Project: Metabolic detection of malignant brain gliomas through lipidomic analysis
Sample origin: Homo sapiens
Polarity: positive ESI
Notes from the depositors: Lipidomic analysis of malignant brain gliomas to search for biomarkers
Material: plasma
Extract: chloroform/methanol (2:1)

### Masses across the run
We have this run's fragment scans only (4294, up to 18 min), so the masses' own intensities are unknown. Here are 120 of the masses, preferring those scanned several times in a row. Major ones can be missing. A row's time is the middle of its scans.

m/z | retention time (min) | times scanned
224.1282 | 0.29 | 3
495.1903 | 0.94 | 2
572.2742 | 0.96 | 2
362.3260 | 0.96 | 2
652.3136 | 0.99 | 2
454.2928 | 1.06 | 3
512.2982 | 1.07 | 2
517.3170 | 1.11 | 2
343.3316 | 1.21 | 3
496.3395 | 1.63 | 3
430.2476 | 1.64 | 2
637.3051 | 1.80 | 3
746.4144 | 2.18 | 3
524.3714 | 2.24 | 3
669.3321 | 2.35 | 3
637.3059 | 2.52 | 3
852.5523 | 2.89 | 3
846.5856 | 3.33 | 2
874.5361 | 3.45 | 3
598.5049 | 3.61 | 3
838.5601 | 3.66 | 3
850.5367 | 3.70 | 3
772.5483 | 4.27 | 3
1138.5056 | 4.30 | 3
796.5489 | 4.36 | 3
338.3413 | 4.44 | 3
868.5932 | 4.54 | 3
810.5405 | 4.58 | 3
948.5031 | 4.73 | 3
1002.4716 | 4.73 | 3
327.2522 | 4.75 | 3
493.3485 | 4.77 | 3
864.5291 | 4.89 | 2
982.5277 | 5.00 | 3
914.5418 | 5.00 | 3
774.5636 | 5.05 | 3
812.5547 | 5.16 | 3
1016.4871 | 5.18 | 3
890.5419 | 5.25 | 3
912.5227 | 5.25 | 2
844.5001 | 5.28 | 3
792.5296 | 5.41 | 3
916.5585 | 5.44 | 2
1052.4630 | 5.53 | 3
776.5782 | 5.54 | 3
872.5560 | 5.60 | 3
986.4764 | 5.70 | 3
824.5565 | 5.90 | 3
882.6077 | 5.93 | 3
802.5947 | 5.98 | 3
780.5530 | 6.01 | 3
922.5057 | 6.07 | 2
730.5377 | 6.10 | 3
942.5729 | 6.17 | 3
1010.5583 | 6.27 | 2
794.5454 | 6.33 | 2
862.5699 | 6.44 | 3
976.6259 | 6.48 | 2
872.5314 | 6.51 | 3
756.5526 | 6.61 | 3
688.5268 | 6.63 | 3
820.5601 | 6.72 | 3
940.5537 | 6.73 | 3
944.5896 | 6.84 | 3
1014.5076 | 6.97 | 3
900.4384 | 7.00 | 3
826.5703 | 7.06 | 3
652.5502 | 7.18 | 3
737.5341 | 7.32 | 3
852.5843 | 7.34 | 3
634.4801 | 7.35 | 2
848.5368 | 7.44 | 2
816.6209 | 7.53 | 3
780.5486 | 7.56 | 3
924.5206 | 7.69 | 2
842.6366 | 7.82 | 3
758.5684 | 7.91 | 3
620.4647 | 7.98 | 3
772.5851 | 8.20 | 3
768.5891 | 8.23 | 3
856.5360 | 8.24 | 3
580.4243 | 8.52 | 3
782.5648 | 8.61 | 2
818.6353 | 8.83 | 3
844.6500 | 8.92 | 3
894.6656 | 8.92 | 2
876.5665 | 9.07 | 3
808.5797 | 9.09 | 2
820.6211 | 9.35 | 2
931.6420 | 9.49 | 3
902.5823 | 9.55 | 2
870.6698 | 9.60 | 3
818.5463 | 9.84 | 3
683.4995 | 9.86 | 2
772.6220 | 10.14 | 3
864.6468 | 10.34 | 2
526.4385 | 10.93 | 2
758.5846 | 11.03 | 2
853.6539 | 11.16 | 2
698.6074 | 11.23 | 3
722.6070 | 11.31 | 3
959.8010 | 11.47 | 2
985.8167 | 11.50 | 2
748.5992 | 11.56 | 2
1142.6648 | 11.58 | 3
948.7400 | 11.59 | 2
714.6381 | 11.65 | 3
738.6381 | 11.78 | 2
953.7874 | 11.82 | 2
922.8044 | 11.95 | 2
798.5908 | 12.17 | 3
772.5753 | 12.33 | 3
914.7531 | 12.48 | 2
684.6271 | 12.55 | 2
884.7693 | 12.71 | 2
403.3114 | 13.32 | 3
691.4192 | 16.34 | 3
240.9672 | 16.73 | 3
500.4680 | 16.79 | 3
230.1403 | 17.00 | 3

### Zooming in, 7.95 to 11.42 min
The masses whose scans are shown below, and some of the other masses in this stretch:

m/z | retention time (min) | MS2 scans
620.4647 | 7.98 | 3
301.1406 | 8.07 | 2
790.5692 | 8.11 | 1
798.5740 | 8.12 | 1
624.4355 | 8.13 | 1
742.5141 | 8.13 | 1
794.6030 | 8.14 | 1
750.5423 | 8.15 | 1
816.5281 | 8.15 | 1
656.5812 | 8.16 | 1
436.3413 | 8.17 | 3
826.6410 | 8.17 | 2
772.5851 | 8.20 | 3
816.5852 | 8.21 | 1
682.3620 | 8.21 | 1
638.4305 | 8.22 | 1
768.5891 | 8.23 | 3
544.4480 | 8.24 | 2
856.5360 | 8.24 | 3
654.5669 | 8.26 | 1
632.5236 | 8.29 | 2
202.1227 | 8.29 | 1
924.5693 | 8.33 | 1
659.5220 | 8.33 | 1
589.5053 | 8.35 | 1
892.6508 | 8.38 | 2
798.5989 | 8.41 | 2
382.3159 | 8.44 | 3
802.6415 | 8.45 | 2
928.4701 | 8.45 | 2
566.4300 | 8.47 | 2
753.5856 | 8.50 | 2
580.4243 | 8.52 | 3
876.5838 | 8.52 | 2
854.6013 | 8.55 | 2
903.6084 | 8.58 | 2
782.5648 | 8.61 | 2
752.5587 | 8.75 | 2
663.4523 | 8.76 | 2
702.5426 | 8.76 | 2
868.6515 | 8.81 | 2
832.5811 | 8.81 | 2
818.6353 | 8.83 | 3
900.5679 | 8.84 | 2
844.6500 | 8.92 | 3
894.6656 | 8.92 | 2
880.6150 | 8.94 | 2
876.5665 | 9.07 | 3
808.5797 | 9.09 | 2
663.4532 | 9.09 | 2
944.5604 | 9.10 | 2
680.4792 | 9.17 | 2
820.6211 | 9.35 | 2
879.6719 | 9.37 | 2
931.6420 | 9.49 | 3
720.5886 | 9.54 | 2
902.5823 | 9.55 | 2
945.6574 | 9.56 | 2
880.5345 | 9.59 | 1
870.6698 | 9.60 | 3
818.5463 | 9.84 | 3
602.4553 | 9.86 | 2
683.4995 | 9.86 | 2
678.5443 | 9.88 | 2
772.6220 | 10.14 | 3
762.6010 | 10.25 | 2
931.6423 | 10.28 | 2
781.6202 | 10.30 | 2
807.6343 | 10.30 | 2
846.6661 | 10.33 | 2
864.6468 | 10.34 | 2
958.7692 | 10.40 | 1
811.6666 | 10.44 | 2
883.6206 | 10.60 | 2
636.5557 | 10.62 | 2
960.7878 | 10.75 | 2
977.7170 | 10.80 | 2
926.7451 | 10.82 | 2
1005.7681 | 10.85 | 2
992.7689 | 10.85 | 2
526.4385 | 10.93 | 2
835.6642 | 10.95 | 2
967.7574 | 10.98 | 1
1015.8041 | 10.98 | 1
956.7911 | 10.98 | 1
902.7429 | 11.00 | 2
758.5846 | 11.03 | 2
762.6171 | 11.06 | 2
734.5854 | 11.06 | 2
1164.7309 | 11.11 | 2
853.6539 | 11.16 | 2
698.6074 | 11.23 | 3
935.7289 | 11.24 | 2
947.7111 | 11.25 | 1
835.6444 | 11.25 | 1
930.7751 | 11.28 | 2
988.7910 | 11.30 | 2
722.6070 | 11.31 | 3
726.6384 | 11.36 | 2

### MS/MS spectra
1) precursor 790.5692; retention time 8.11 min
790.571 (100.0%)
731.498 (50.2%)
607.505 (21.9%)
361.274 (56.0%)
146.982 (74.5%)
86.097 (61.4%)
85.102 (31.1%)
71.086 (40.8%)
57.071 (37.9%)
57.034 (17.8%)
A weak lead: PC O-36:4, C44H82NO7P, [M+Na]+. (p = 0.54).
Peaks:
  790.571 = precursor
  731.498 = C41H73NaO7P+ (loss of C3H9N)
  146.982 = C2H5NaO4P+
  86.097 = C5H12N+
  85.102 = C6H13+
  71.086 = C5H11+
  57.071 = C4H9+
  57.034 = C3H5O+

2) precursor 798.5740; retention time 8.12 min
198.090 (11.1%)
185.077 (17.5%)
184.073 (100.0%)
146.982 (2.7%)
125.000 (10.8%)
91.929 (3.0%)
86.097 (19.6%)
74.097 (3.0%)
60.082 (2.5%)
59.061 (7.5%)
Fragments with one fitting formula: 86.097 C5H12N+, 59.061 C2H7N2+.

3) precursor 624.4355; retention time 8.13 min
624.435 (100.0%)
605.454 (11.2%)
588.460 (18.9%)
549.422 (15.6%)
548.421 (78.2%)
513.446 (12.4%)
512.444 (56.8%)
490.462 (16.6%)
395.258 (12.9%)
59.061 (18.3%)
Best ion formula, uncertain: C34H64ClNNaO5+. (p = 0.50).
Peaks:
  624.435 = precursor
  588.460 = C34H63NNaO5+ (loss of HCl)
  548.421 = C32H60ClNNaO2+ (loss of C2H4O3)
  395.258 = C20H40ClO5+

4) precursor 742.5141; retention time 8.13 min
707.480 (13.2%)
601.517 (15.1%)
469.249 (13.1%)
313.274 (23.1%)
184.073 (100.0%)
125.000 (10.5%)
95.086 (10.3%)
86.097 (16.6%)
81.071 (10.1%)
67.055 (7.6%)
Precursor loses H2O + NH3 to 707.480. Fragments with one fitting formula: 95.086 C7H11+, 86.097 C5H12N+, 81.071 C6H9+, 67.055 C5H7+.

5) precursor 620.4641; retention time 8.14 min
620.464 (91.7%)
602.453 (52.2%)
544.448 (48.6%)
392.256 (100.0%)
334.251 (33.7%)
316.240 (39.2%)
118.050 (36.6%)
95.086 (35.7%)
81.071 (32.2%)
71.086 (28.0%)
Precursor loses H2O to 602.453. Candidate ion formulas, none certain: C33H67NO7P+ 0.81; C35H62N3O6+ 0.17. Top candidate: [M+H]+ of C33H66NO7P. Assuming C33H67NO7P+: assigned product ions: 602.453 C33H65NO6P+, 544.448 C31H63NO4P+, 392.256 C19H39NO5P+, 334.251 C17H37NO3P+, 118.050 C4H8NO3+, 95.086 C7H11+, 81.071 C6H9+, 71.086 C5H11+.

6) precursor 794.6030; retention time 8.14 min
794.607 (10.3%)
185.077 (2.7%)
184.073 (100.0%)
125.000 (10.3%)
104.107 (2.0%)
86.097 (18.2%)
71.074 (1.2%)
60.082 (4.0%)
Lipid: PC O-38:5 (C46H84NO7P, [M+H]+).
Peaks:
  794.607 = precursor
  125.000 = C2H6O4P+
  86.097 = C5H12N+

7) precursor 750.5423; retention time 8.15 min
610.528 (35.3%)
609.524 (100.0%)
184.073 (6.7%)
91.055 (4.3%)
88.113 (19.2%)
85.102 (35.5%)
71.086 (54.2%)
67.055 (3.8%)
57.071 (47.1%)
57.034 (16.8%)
Composition C43H77NO7P+; not identified further. (p = 0.96). Likely class: Glycerophospholipids.
Peaks:
  91.055 = C7H7+
  88.113 = C5H14N+
  85.102 = C6H13+
  71.086 = C5H11+
  57.071 = C4H9+
  57.034 = C3H5O+

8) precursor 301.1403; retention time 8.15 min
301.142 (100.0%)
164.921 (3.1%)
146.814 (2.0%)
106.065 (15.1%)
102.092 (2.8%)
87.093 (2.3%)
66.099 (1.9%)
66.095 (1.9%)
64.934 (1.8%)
Best ion formula, uncertain: C16H22NaO4+. Possibly formed in the source.

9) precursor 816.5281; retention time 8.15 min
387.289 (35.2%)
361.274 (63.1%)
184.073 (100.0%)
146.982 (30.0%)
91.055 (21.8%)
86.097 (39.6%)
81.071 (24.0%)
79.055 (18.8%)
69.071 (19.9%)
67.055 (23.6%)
Fragments with one fitting formula: 91.055 C7H7+, 86.097 C5H12N+, 81.071 C6H9+, 79.055 C6H7+, 69.071 C5H9+, 67.055 C5H7+. Often a marker: 91.055 (benzyl or tropylium); isomers are possible.

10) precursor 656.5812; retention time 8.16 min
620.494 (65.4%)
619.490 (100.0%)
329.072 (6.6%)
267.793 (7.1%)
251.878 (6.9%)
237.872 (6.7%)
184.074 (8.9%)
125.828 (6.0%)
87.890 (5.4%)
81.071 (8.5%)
Best ion formula, uncertain: C39H78NO6+. Much of the strong signal is not assigned to this ion.

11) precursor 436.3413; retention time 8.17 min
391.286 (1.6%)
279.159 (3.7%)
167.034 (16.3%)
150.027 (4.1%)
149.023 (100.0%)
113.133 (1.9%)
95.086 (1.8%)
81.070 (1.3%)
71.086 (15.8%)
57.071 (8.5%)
C26H46NO4+; most likely C26H42O4 as [M+NH4]+. No structure assigned. (p = 0.93).
Peaks:
  167.034 = C8H7O4+
  149.023 = C8H5O3+
  71.086 = C5H11+
  57.071 = C4H9+
Possible structures for C26H42O4 [M+NH4]+ (probability):
  Dinonyl phthalate, CCCCCCCCCOC(=O)c1ccccc1C(=O)OCCCCCCCCC: 0.11
  Octyl decyl phthalate, CCCCCCCCCCOC(=O)c1ccccc1C(=O)OCCCCCCCC: 0.05
  1-O-heptyl 2-O-undecyl benzene-1,2-dicarboxylate, CCCCCCCCCCCOC(=O)c1ccccc1C(=O)OCCCCCCC: 0.04
  bis(2-ethylheptyl) benzene-1,2-dicarboxylate, CCCCCC(CC)COC(=O)c1ccccc1C(=O)OCC(CC)CCCCC: 0.03
  other: 0.77

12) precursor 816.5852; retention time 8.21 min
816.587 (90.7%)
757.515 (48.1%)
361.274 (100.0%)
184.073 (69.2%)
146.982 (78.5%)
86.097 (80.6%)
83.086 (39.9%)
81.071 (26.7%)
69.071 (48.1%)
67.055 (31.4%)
Appears at about the same time as scan 6, and together they fit one molecule, C46H84NO7P, as [M+H]+ there and [M+Na]+ here. The ion is then C46H84NNaO7P+.
Peaks:
  816.587 = precursor
  757.515 = C43H75NaO7P+ (loss of C3H9N)
  146.982 = C2H5NaO4P+
  86.097 = C5H12N+
  83.086 = C6H11+
  81.071 = C6H9+
  69.071 = C5H9+
  67.055 = C5H7+

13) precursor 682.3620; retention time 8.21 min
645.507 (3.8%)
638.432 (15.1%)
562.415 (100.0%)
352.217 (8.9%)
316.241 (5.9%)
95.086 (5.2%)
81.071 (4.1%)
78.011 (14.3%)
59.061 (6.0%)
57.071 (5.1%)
Fragments with one fitting formula: 95.086 C7H11+, 59.061 C2H7N2+, 57.071 C4H9+.

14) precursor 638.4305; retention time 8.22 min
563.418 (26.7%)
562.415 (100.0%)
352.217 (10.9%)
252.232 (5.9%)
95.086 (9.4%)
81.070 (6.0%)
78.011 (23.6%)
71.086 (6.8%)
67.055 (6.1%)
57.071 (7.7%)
Fragments with one fitting formula: 95.086 C7H11+, 81.070 C6H9+, 71.086 C5H11+, 67.055 C5H7+, 57.071 C4H9+.

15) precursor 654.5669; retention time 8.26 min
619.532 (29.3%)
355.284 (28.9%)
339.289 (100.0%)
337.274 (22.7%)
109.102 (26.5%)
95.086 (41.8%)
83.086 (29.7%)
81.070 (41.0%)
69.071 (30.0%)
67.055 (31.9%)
Composition C39H76NO6+; not identified further. (p = 0.96).
Peaks:
  619.532 = C39H71O5+ (loss of H2O + NH3)
  355.284 = C21H39O4+
  339.289 = C21H39O3+
  337.274 = C21H37O3+
  109.102 = C8H13+
  95.086 = C7H11+
  83.086 = C6H11+
  81.070 = C6H9+
  69.071 = C5H9+
  67.055 = C5H7+

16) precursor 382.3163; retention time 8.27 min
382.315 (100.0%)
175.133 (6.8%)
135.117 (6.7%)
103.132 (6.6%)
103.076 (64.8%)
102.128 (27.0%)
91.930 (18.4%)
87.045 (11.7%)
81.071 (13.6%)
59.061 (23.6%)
Fragments with one fitting formula: 135.117 C10H15+, 102.128 C6H16N+, 87.045 C4H7O2+, 81.071 C6H9+, 59.061 C2H7N2+. Candidate ion formulas, none certain: C20H40N5O2+ 0.20.

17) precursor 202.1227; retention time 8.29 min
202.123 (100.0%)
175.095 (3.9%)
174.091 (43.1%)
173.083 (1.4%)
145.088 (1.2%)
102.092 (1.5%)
Tentatively 6-ethoxy-2,4-dimethylquinoline, CCOc1ccc2nc(C)cc(C)c2c1 (C13H15NO, [M+H]+). (p = 0.67).
Peaks:
  202.123 = precursor
  174.091 = C11H12NO+ (loss of C2H4)
Possible structures for C13H15NO [M+H]+ (probability):
  6-ethoxy-2,4-dimethylquinoline, CCOc1ccc2nc(C)cc(C)c2c1: 0.67
  other: 0.33

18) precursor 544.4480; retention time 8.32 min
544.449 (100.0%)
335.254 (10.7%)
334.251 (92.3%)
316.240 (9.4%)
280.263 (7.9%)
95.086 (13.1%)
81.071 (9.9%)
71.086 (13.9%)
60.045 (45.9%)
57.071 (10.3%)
Candidate ion formulas, none certain: C31H63NO4P+ 0.69; C33H58N3O3+ 0.29. Top candidate: [M+H]+ of C31H62NO4P. Assuming C31H63NO4P+: assigned product ions: 334.251 C17H37NO3P+, 280.263 C18H34NO+, 95.086 C7H11+, 81.071 C6H9+, 71.086 C5H11+, 60.045 C2H6NO+, 57.071 C4H9+.

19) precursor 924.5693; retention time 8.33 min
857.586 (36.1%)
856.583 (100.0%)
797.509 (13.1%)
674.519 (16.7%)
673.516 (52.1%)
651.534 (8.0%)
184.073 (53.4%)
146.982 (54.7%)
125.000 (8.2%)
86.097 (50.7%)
Fragments with one fitting formula: 86.097 C5H12N+.

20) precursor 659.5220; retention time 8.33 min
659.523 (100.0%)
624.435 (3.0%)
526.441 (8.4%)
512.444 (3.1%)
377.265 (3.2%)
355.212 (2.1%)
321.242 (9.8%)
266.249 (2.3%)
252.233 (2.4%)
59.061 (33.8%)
Composition C39H72NaO6+; not identified further. Another ion of the same compound would help confirm this.

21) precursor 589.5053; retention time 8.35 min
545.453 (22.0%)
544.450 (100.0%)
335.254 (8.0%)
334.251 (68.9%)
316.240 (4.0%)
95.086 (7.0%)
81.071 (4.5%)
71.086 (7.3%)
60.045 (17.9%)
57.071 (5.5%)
Precursor loses C2H7N to 544.450. Fragments with one fitting formula: 95.086 C7H11+, 71.086 C5H11+, 60.045 C2H6NO+, 57.071 C4H9+. Candidate ion formulas, none certain: C35H65N4O3+ 0.15.

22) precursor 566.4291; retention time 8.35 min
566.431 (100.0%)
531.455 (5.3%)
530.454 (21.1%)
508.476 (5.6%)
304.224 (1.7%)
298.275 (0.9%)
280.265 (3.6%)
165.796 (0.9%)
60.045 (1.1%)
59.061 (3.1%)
Precursor loses HCl to 530.454. Fragments with one fitting formula: 60.045 C2H6NO+, 59.061 C2H7N2+.

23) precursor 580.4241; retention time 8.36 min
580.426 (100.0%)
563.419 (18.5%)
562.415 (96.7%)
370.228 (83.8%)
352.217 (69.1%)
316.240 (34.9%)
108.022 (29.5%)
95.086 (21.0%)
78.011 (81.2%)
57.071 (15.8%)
Precursor loses H2O to 562.415. Fragments with one fitting formula: 95.086 C7H11+, 57.071 C4H9+. Candidate ion formulas, none certain: C30H62NO7S+ 0.13.

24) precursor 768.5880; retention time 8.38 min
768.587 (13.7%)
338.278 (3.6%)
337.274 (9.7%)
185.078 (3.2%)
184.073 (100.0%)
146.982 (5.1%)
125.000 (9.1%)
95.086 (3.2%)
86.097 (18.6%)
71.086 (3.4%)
Composition C44H83NO7P+; not identified further. (p = 0.96). Likely class: Glycerophospholipids.
Peaks:
  768.587 = precursor
  337.274 = C21H37O3+
  125.000 = C2H6O4P+
  86.097 = C5H12N+

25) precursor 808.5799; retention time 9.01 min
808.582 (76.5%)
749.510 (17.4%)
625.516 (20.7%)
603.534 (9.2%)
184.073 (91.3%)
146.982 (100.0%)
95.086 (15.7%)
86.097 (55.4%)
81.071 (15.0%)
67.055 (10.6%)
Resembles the [M+Na]+ spectrum of PC 34:1 (m/z 782.5670); the precursor differs by +C2H2. That gives C44H84NO8P ([M+Na]+). The scaffold is a hypothesis.
Peaks:
  808.582 = precursor
  749.510 = C41H75NaO8P+ (loss of C3H9N)
  146.982 = C2H5NaO4P+
  95.086 = C7H11+
  86.097 = C5H12N+
  81.071 = C6H9+

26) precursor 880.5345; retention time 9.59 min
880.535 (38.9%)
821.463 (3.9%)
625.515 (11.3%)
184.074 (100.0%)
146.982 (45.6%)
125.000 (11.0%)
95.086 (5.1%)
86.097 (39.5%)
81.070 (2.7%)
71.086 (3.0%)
Fragments with one fitting formula: 95.086 C7H11+, 86.097 C5H12N+.

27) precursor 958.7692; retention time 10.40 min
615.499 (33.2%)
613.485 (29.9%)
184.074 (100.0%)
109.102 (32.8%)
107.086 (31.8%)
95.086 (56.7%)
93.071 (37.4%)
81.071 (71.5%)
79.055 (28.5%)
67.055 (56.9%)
Fragments with one fitting formula: 109.102 C8H13+, 107.086 C8H11+, 95.086 C7H11+, 93.071 C7H9+, 81.071 C6H9+, 79.055 C6H7+, 67.055 C5H7+.

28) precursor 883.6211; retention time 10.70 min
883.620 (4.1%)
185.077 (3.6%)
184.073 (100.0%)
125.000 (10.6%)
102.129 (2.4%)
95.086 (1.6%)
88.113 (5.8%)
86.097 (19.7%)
Fragments with one fitting formula: 88.113 C5H14N+, 86.097 C5H12N+.

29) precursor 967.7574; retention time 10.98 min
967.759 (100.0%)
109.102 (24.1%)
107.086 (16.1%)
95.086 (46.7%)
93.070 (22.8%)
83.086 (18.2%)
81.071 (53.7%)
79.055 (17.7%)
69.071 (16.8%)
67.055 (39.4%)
Fragments with one fitting formula: 109.102 C8H13+, 107.086 C8H11+, 95.086 C7H11+, 93.070 C7H9+, 83.086 C6H11+, 81.071 C6H9+, 79.055 C6H7+, 69.071 C5H9+, 67.055 C5H7+.

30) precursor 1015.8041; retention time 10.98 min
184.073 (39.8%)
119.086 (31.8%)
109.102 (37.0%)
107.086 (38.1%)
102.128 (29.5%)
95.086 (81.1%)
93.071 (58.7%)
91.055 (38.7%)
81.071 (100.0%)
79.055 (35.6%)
Fragments with one fitting formula: 119.086 C9H11+, 109.102 C8H13+, 107.086 C8H11+, 102.128 C6H16N+, 95.086 C7H11+, 93.071 C7H9+, 91.055 C7H7+, 81.071 C6H9+, 79.055 C6H7+. Often a marker: 91.055 (benzyl or tropylium); isomers are possible.

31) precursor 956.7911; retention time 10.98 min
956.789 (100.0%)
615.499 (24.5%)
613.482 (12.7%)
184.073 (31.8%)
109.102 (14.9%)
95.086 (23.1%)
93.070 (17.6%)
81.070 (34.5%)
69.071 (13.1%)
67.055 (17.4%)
Fragments with one fitting formula: 109.102 C8H13+, 95.086 C7H11+, 93.070 C7H9+, 81.070 C6H9+, 69.071 C5H9+, 67.055 C5H7+.

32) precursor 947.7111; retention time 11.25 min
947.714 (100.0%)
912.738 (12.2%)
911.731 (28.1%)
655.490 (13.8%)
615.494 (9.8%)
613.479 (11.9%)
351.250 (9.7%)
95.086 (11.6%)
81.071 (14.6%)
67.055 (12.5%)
Fragments with one fitting formula: 95.086 C7H11+, 81.071 C6H9+, 67.055 C5H7+.

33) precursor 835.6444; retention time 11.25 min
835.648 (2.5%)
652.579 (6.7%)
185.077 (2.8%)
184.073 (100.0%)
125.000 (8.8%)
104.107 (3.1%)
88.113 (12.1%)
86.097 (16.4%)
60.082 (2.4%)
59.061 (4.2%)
Fragments with one fitting formula: 88.113 C5H14N+, 86.097 C5H12N+.

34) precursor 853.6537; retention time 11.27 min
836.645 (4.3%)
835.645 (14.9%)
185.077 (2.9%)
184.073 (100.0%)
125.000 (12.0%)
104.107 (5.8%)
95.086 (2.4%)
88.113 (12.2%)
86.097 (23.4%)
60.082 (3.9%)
Best ion formula, uncertain: C47H95KN2O6P+. Another ion of the same compound would help confirm this. (p = 0.71).
Peaks:
  835.645 = C47H93KN2O5P+ (loss of H2O)
  104.107 = C5H14NO+
  88.113 = C5H14N+
  86.097 = C5H12N+

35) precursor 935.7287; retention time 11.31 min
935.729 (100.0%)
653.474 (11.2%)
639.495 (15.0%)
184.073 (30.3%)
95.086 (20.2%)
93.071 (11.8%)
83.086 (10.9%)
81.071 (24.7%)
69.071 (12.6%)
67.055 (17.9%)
Fragments with one fitting formula: 95.086 C7H11+, 93.071 C7H9+, 83.086 C6H11+, 81.071 C6H9+, 69.071 C5H9+, 67.055 C5H7+.

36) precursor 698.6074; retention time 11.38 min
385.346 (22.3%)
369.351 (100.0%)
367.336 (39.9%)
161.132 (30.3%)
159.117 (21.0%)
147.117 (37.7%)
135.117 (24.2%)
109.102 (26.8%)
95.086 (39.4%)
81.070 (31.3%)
Probably CE 18:2;O2, C45H76O4, as [M+NH4]+. (p = 0.80).
Peaks:
  385.346 = C27H45O+
  369.351 = C27H45+
  367.336 = C27H43+
  161.132 = C12H17+
  159.117 = C12H15+
  147.117 = C11H15+
  135.117 = C10H15+
  109.102 = C8H13+
  95.086 = C7H11+
  81.070 = C6H9+

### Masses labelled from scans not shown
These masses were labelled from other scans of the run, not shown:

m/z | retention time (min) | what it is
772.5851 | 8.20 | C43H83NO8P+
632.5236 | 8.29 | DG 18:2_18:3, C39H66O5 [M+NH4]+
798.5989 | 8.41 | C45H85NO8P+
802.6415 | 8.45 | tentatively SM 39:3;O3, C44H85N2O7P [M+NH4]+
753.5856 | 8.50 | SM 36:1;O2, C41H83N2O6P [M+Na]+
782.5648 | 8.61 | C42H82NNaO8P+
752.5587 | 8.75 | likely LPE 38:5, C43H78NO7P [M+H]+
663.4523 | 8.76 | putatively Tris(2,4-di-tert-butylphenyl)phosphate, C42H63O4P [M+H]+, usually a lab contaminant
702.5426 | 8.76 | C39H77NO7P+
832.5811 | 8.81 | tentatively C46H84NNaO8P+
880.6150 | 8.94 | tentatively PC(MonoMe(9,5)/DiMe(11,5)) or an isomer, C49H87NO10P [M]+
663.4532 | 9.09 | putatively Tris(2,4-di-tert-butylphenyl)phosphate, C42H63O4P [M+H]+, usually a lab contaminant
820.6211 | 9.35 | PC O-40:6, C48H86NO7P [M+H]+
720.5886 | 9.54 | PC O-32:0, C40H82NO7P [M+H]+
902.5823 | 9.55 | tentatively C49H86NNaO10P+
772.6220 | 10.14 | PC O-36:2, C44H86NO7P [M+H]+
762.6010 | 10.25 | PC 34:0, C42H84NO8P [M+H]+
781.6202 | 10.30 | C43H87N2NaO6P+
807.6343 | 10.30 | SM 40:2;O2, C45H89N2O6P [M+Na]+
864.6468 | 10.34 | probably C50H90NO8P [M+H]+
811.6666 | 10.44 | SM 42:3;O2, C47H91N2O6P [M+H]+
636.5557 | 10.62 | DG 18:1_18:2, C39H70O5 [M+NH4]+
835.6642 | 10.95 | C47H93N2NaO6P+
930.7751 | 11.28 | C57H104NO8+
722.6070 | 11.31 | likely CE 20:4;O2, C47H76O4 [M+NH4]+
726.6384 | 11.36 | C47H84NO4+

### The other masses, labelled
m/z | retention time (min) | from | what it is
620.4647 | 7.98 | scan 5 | no label
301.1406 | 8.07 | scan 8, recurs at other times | tentatively C16H22NaO4+ (perhaps background, or a peak's tail)
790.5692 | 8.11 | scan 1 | tentatively PC O-36:4, C44H82NO7P [M+Na]+
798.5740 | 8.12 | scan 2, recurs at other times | no label (perhaps background, or a peak's tail)
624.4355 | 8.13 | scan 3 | tentatively C34H64ClNNaO5+
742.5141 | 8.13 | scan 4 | no label
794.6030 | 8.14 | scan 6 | PC O-38:5, C46H84NO7P [M+H]+
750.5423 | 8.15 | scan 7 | C43H77NO7P+
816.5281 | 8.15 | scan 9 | no label
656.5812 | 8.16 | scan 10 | tentatively C39H78NO6+ (the spectrum may be mixed)
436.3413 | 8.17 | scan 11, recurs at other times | probably C26H42O4 [M+NH4]+ (perhaps background, or a peak's tail)
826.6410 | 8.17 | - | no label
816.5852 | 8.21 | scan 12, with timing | probably [M+Na]+ of the molecule that gives 794.6030 (PC O-38:5)
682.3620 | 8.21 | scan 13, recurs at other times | no label (perhaps background, or a peak's tail)
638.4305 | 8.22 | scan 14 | no label
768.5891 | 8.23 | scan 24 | C44H83NO7P+
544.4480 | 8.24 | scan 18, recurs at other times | no label (perhaps background, or a peak's tail)
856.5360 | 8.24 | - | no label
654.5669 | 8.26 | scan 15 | C39H76NO6+
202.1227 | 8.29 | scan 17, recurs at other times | tentatively 6-ethoxy-2,4-dimethylquinoline, C13H15NO [M+H]+ (perhaps background, or a peak's tail)
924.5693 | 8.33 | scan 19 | no label
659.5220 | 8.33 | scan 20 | probably C39H72NaO6+
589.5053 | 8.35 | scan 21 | no label
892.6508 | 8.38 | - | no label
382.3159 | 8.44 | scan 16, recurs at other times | no label (perhaps background, or a peak's tail)
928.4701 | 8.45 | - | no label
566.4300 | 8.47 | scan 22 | no label
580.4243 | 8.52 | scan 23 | no label
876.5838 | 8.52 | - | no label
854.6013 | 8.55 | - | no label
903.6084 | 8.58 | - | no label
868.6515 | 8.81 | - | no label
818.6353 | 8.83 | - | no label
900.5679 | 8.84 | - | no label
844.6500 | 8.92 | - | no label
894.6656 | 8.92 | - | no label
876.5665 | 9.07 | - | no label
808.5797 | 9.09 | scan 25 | probably C44H84NO8P [M+Na]+
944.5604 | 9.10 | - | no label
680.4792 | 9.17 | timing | probably [M+NH4]+ of the molecule that gives 663.4532 (putatively Tris(2,4-di-tert-butylphenyl)phosphate), usually a lab contaminant
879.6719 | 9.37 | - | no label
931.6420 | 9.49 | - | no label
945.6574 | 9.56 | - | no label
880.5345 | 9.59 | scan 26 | no label
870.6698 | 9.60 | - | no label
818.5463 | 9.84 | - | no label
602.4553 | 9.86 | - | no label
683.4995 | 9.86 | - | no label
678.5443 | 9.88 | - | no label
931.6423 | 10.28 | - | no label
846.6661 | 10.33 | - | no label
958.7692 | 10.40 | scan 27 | no label
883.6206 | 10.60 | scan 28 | no label
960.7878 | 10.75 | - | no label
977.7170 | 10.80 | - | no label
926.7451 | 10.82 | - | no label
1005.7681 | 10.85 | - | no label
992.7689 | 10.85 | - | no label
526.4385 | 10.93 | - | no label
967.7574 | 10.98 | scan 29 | no label
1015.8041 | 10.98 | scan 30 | no label
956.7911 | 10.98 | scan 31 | no label
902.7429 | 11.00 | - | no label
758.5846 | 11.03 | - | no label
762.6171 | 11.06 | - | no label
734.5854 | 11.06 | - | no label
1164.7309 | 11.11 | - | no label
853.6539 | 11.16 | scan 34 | tentatively C47H95KN2O6P+
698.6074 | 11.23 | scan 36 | likely CE 18:2;O2, C45H76O4 [M+NH4]+
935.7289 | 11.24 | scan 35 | no label
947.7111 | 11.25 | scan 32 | no label
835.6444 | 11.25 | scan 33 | no label
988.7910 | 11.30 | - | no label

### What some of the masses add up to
- At 8.14 min, 2 masses probably come from one molecule, PC O-38:5 (C46H84NO7P): 794.6030 [M+H]+ and 816.5852 [M+Na]+.
- At 9.09 min, 2 masses probably come from one molecule, putatively Tris(2,4-di-tert-butylphenyl)phosphate (C42H63O4P), usually a lab contaminant: 663.4532 [M+H]+ and 680.4792 [M+NH4]+.